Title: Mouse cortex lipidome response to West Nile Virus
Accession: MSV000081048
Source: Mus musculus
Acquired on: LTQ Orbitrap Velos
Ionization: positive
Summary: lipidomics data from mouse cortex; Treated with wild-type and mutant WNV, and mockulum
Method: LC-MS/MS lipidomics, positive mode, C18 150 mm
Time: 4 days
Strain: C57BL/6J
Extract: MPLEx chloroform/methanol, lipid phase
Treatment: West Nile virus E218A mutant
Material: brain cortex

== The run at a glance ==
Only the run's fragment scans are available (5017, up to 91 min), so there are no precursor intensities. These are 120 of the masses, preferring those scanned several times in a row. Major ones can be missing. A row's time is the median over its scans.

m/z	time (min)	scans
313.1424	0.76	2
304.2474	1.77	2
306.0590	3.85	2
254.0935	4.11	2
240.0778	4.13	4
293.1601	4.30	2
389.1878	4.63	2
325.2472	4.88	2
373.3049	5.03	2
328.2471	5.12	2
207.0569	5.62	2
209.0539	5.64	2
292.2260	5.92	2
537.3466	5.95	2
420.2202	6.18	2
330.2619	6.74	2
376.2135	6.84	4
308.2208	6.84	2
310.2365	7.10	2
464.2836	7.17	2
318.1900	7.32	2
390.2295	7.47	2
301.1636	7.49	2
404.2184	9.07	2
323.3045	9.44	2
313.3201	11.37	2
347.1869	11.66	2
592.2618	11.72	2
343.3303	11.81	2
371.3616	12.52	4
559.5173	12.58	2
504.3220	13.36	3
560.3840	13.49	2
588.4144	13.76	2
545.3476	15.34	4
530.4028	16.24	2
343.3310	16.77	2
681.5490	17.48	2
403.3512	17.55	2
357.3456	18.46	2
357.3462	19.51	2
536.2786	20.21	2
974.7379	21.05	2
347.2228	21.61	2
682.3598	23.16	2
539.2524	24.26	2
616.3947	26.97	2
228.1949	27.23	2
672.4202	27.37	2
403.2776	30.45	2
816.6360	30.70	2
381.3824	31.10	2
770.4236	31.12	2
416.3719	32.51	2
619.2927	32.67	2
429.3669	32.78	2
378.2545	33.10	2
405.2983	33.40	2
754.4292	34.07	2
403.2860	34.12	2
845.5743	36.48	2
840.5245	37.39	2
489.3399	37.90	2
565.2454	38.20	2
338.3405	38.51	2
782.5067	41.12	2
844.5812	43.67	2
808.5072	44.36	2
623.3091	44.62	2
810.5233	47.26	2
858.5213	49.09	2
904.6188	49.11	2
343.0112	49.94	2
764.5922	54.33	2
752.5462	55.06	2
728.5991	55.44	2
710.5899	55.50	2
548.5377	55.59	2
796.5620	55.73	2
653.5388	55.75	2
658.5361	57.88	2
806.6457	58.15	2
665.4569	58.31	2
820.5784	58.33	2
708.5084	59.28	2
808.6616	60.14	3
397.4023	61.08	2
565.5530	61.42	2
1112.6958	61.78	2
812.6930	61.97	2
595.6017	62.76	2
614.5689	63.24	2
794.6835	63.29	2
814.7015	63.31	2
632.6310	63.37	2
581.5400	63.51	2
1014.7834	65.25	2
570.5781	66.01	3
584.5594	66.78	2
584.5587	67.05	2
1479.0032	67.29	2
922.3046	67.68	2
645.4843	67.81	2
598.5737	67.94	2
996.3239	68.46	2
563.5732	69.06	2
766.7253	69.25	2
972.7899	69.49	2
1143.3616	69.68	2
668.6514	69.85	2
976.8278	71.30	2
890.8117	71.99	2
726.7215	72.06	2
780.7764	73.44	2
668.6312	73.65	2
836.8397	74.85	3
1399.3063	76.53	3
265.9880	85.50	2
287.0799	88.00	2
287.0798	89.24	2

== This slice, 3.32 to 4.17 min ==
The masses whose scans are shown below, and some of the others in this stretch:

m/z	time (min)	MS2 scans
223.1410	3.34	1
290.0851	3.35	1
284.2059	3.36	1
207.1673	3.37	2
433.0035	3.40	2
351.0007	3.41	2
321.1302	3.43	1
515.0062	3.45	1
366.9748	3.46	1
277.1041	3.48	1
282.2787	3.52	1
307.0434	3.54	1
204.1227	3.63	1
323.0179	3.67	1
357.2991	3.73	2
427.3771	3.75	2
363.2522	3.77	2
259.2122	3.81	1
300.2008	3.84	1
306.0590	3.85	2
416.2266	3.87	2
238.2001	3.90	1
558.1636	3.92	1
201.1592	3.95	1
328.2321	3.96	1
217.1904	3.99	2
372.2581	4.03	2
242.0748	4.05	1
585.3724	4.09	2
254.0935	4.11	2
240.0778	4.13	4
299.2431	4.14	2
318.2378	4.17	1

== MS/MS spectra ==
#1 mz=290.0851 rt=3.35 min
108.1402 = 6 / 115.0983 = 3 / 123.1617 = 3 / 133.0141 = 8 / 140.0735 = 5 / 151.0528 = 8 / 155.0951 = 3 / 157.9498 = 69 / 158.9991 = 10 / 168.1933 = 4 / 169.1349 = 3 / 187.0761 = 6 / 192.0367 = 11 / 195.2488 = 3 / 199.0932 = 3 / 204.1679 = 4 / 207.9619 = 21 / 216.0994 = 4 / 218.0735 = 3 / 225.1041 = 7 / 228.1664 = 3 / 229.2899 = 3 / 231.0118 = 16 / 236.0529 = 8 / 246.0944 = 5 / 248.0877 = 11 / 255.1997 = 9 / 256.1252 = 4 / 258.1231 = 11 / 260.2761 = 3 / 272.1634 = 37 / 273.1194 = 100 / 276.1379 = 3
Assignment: Reads as inorganic or metal-containing ion. This scan alone may not settle the call.

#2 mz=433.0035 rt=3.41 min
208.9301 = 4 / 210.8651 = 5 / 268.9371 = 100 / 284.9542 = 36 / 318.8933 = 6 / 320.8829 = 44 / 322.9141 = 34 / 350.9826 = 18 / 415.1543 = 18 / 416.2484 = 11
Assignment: Reads as inorganic or metal-containing ion.

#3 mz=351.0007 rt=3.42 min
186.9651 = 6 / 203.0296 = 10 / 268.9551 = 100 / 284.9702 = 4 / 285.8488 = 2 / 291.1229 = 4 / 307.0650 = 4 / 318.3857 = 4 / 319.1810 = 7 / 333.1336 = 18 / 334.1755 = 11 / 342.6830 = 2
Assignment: Likely salt cluster ion: C8H12O8Na5+. This scan alone may not settle the call.

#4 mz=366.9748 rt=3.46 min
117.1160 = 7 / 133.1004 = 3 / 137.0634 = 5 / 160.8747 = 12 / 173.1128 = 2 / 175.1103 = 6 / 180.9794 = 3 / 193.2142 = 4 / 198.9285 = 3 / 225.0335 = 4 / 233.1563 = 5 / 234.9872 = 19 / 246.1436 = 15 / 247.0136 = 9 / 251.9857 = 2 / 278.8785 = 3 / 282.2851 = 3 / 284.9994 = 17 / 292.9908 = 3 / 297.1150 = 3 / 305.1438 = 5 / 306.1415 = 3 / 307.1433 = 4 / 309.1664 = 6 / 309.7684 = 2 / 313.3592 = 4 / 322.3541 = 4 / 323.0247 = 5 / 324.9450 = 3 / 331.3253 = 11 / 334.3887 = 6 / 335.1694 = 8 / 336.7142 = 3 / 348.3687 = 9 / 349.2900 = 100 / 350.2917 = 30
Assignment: Likely salt cluster ion: C6H12O10PNa4+. This scan alone may not settle the call.

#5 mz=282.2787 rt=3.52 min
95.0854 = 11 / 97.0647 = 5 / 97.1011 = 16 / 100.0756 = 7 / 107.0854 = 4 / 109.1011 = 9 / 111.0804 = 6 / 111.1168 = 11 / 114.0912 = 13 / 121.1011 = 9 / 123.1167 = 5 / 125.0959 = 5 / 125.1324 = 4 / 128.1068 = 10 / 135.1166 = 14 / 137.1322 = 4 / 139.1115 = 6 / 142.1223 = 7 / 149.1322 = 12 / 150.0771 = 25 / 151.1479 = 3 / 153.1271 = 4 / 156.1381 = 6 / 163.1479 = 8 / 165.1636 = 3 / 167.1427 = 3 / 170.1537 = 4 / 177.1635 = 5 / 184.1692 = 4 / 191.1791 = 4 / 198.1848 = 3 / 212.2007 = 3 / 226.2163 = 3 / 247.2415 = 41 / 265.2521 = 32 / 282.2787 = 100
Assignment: Tentatively the lipid FA 18:1 amide (C18H35NO, [M+H]+).
Peaks: 95.0854 = C7H11+; 97.0647 = C6H9O+; 97.1011 = C7H13+; 100.0756 = C5H10NO+; 107.0854 = C8H11+; 109.1011 = C8H13+; 111.0804 = C7H11O+; 111.1168 = C8H15+; 114.0912 = C6H12NO+; 121.1011 = C9H13+; 123.1167 = C9H15+; 125.0959 = C8H13O+; 125.1324 = C9H17+; 128.1068 = C7H14NO+; 135.1166 = C10H15+; 137.1322 = C10H17+; 139.1115 = C9H15O+; 142.1223 = C8H16NO+; 149.1322 = C11H17+; 151.1479 = C11H19+; 153.1271 = C10H17O+; 156.1381 = C9H18NO+; 165.1636 = C12H21+; 167.1427 = C11H19O+; 170.1537 = C10H20NO+; 184.1692 = C11H22NO+ (C7H14 lost); 198.1848 = C12H24NO+ (C6H12 lost); 212.2007 = C13H26NO+ (C5H10 lost); 226.2163 = C14H28NO+ (C4H8 lost); 247.2415 = C18H31+ (H2O + NH3 lost); 265.2521 = C18H33O+ (NH3 lost); 282.2787 = C18H36NO+ precursor

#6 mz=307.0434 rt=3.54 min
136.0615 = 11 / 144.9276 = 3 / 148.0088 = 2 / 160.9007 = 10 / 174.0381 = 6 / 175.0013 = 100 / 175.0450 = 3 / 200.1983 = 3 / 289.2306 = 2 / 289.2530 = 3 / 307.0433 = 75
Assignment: Tentative composition C14H11O8+. This scan alone may not settle the call.

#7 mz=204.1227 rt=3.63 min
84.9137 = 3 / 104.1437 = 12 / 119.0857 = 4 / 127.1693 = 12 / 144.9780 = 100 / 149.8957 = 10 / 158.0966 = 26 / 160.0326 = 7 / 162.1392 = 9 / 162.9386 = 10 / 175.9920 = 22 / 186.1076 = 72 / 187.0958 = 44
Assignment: Tentative composition C9H18NO4+. This scan alone may not settle the call. Much of the strong signal is not assigned to this ion.

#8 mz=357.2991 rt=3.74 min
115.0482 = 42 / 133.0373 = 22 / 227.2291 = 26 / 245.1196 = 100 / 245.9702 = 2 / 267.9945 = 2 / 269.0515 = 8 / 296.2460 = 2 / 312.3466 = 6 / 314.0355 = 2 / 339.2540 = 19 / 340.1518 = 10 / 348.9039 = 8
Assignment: Tentative composition C21H41O4+. This scan alone may not settle the call. Much of the strong signal is not assigned to this ion.

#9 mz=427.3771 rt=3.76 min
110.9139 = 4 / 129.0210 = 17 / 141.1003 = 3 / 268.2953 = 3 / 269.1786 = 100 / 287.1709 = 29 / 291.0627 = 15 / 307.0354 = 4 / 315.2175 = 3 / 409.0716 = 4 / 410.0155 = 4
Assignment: Ion formula C26H51O4+; adduct and structure open. This scan alone may not settle the call. Much of the strong signal is not assigned to this ion.

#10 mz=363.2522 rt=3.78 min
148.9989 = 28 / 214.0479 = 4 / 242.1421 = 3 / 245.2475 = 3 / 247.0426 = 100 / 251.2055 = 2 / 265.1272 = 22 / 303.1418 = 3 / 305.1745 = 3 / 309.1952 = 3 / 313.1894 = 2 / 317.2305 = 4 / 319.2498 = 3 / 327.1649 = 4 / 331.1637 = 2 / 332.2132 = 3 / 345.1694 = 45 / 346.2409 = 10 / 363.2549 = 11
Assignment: Tentative composition C22H35O4+. This scan alone may not settle the call. Much of the strong signal is not assigned to this ion.

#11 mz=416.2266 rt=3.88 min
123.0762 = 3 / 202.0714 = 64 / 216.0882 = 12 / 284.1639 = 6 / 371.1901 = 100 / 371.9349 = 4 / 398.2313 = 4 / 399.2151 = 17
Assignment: Ion formula C20H34NO8+; adduct and structure open. This scan alone may not settle the call. Much of the strong signal is not assigned to this ion.

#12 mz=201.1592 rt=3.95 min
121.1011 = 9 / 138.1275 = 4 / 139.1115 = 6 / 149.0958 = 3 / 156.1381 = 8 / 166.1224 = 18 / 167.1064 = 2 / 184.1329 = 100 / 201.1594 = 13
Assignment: [M+H]+ of C10H20N2O2; a weak lead is decanediamide, NC(=O)CCCCCCCCC(N)=O or something close to it. Likely class: Fatty Acyls.
Peaks: 121.1011 = C9H13+; 139.1115 = C9H15O+ (CH6N2O lost); 156.1381 = C9H18NO+ (CH3NO lost); 166.1224 = C10H16NO+ (H2O + NH3 lost); 184.1329 = C10H18NO2+ (NH3 lost); 201.1594 = C10H21N2O2+ precursor
Possible structures for C10H20N2O2 [M+H]+ (probability): decanediamide, NC(=O)CCCCCCCCC(N)=O 0.37; 2-methylnonanediamide, CC(CCCCCCC(N)=O)C(N)=O 0.03; not listed 0.60

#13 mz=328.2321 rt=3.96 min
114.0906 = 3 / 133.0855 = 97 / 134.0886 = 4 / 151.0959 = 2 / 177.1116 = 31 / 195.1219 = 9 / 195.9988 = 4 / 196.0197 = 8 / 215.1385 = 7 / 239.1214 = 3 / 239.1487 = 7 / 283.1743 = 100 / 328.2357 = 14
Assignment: Likely formula C14H30O7 ([M+NH4]+, ion C14H34NO7+). Likely class: Organooxygen compounds.
Peaks: 133.0855 = C6H13O3+; 177.1116 = C8H17O4+; 195.1219 = C8H19O5+; 239.1487 = C10H23O6+ (C4H11NO lost); 283.1743 = C12H27O7+ (C2H7N lost); 328.2357 = C14H34NO7+ precursor
Possible structures for C14H30O7 [M+NH4]+ (probability): CCOCCOCCOCCOCCOCCOCCO 0.32; not listed 0.68

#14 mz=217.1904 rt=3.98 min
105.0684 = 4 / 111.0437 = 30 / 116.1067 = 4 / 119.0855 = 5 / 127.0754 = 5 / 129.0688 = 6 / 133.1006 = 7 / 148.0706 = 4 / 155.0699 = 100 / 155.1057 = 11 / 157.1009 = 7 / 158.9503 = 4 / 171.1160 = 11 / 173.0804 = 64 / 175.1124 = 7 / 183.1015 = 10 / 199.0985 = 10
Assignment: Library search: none. No formula scored well.

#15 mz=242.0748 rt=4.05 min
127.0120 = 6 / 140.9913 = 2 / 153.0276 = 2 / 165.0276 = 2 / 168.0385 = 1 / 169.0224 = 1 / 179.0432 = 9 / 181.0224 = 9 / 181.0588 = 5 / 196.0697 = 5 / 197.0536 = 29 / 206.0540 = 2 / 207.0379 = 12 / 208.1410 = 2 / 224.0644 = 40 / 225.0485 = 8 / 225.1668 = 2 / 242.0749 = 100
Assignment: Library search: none. Formula candidates: C7H13N3NaO5+, score 0.08. Precursor loses NH3 to 225.0485, H2O to 224.0644, H2O + NH3 to 207.0379, CH3NO to 197.0536.

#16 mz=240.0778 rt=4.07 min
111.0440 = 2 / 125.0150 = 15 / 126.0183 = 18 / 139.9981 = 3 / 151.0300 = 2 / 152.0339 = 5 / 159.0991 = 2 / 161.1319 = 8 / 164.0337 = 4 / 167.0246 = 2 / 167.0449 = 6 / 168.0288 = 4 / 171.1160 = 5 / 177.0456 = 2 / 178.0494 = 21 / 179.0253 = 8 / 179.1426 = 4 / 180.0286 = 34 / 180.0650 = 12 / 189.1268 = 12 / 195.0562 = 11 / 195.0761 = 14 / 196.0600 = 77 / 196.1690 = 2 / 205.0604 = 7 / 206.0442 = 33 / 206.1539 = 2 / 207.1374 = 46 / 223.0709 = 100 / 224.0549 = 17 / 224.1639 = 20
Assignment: Ion formula C12H15ClNO2+; adduct and structure open. This scan alone may not settle the call. Much of the strong signal is not assigned to this ion.

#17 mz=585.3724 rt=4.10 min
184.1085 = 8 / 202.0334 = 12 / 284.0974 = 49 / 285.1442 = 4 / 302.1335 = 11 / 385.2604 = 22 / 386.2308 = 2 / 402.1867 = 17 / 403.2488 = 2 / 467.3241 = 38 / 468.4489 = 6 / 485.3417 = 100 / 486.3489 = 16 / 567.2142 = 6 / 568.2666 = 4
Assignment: Tentative composition C30H53N2O9+. This scan alone may not settle the call.
Peaks: 202.0334 = C7H8NO6+; 284.0974 = C9H18NO9+; 402.1867 = C19H30O9+•; 467.3241 = C29H43N2O3+; 485.3417 = C22H49N2O9+

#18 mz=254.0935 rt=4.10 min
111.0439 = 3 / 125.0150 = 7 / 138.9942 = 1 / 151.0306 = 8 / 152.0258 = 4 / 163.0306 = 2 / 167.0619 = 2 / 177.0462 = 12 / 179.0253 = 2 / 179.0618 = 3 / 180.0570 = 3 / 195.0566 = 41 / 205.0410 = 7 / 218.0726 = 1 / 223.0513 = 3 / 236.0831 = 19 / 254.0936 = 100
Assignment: Likely formula C13H16ClNO2 ([M+H]+, ion C13H17ClNO2+).
Peaks: 111.0439 = C6H7O2+; 125.0150 = C7H6Cl+; 151.0306 = C9H8Cl+; 152.0258 = C8H7ClN+; 163.0306 = C10H8Cl+ (C3H9NO2 lost); 177.0462 = C11H10Cl+ (C2H7NO2 lost); 179.0253 = C10H8ClO+ (C3H9NO lost); 179.0618 = C11H12Cl+ (C2H5NO2 lost); 180.0570 = C10H11ClN+ (C3H6O2 lost); 195.0566 = C11H12ClO+ (C2H5NO lost); 205.0410 = C12H10ClO+; 223.0513 = C12H12ClO2+ (CH5N lost); 236.0831 = C13H15ClNO+ (H2O lost); 254.0936 = C13H17ClNO2+ precursor
Possible structures for C13H16ClNO2 [M+H]+ (probability): Cyclohexanone, 2-(2-chlorophenyl)-6-hydroxy-2-(methylamino), CNC1(c2ccccc2Cl)CCCC(O)C1=O 0.38; CNC1(c2ccccc2Cl)CCC(O)CC1=O 0.11; 4-Hydroxyketamine, CNC1(c2ccccc2Cl)CC(O)CCC1=O 0.06; not listed 0.45

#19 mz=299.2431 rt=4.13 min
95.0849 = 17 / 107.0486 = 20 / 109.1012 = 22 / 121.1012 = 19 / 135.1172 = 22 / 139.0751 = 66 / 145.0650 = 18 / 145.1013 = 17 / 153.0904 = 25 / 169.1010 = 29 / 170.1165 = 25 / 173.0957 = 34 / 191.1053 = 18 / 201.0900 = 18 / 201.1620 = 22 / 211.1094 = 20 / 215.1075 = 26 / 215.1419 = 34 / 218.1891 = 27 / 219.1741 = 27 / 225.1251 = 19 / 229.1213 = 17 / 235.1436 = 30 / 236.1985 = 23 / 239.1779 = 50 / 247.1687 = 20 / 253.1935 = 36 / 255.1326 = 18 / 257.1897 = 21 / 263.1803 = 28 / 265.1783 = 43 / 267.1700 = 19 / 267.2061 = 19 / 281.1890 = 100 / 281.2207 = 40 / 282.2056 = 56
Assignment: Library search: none. No formula scored well. Low-mass fragments fit 95.0849 C7H11+.

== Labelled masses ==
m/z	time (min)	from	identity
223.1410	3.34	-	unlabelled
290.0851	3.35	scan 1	probably an inorganic or metal-containing ion
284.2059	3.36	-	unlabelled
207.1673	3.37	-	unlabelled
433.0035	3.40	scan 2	probably an inorganic or metal-containing ion
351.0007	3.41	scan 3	probably a salt cluster ion
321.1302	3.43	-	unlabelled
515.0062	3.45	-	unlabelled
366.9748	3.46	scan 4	probably a salt cluster ion
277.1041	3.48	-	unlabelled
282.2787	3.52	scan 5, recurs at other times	tentatively FA 18:1 amide, C18H35NO [M+H]+, usually a lab contaminant (perhaps background, or a peak's tail)
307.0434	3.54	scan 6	tentatively C14H11O8+
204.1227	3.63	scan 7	tentatively C9H18NO4+ (the spectrum may be mixed)
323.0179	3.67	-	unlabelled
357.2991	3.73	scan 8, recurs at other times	tentatively C21H41O4+ (the spectrum may be mixed) (perhaps background, or a peak's tail)
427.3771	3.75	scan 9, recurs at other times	probably C26H51O4+ (the spectrum may be mixed) (perhaps background, or a peak's tail)
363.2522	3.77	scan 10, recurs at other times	tentatively C22H35O4+ (the spectrum may be mixed) (perhaps background, or a peak's tail)
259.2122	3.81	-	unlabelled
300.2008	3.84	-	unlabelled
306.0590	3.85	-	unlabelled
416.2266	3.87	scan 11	probably C20H34NO8+ (the spectrum may be mixed)
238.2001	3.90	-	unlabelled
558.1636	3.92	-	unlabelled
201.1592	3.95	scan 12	tentatively decanediamide or an isomer, C10H20N2O2 [M+H]+
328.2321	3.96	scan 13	probably C14H30O7 [M+NH4]+
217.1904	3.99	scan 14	unlabelled
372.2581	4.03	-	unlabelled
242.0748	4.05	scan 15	unlabelled
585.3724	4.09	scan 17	tentatively C30H53N2O9+
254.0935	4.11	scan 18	probably C13H16ClNO2 [M+H]+
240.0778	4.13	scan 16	probably C12H15ClNO2+ (the spectrum may be mixed)
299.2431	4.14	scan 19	unlabelled
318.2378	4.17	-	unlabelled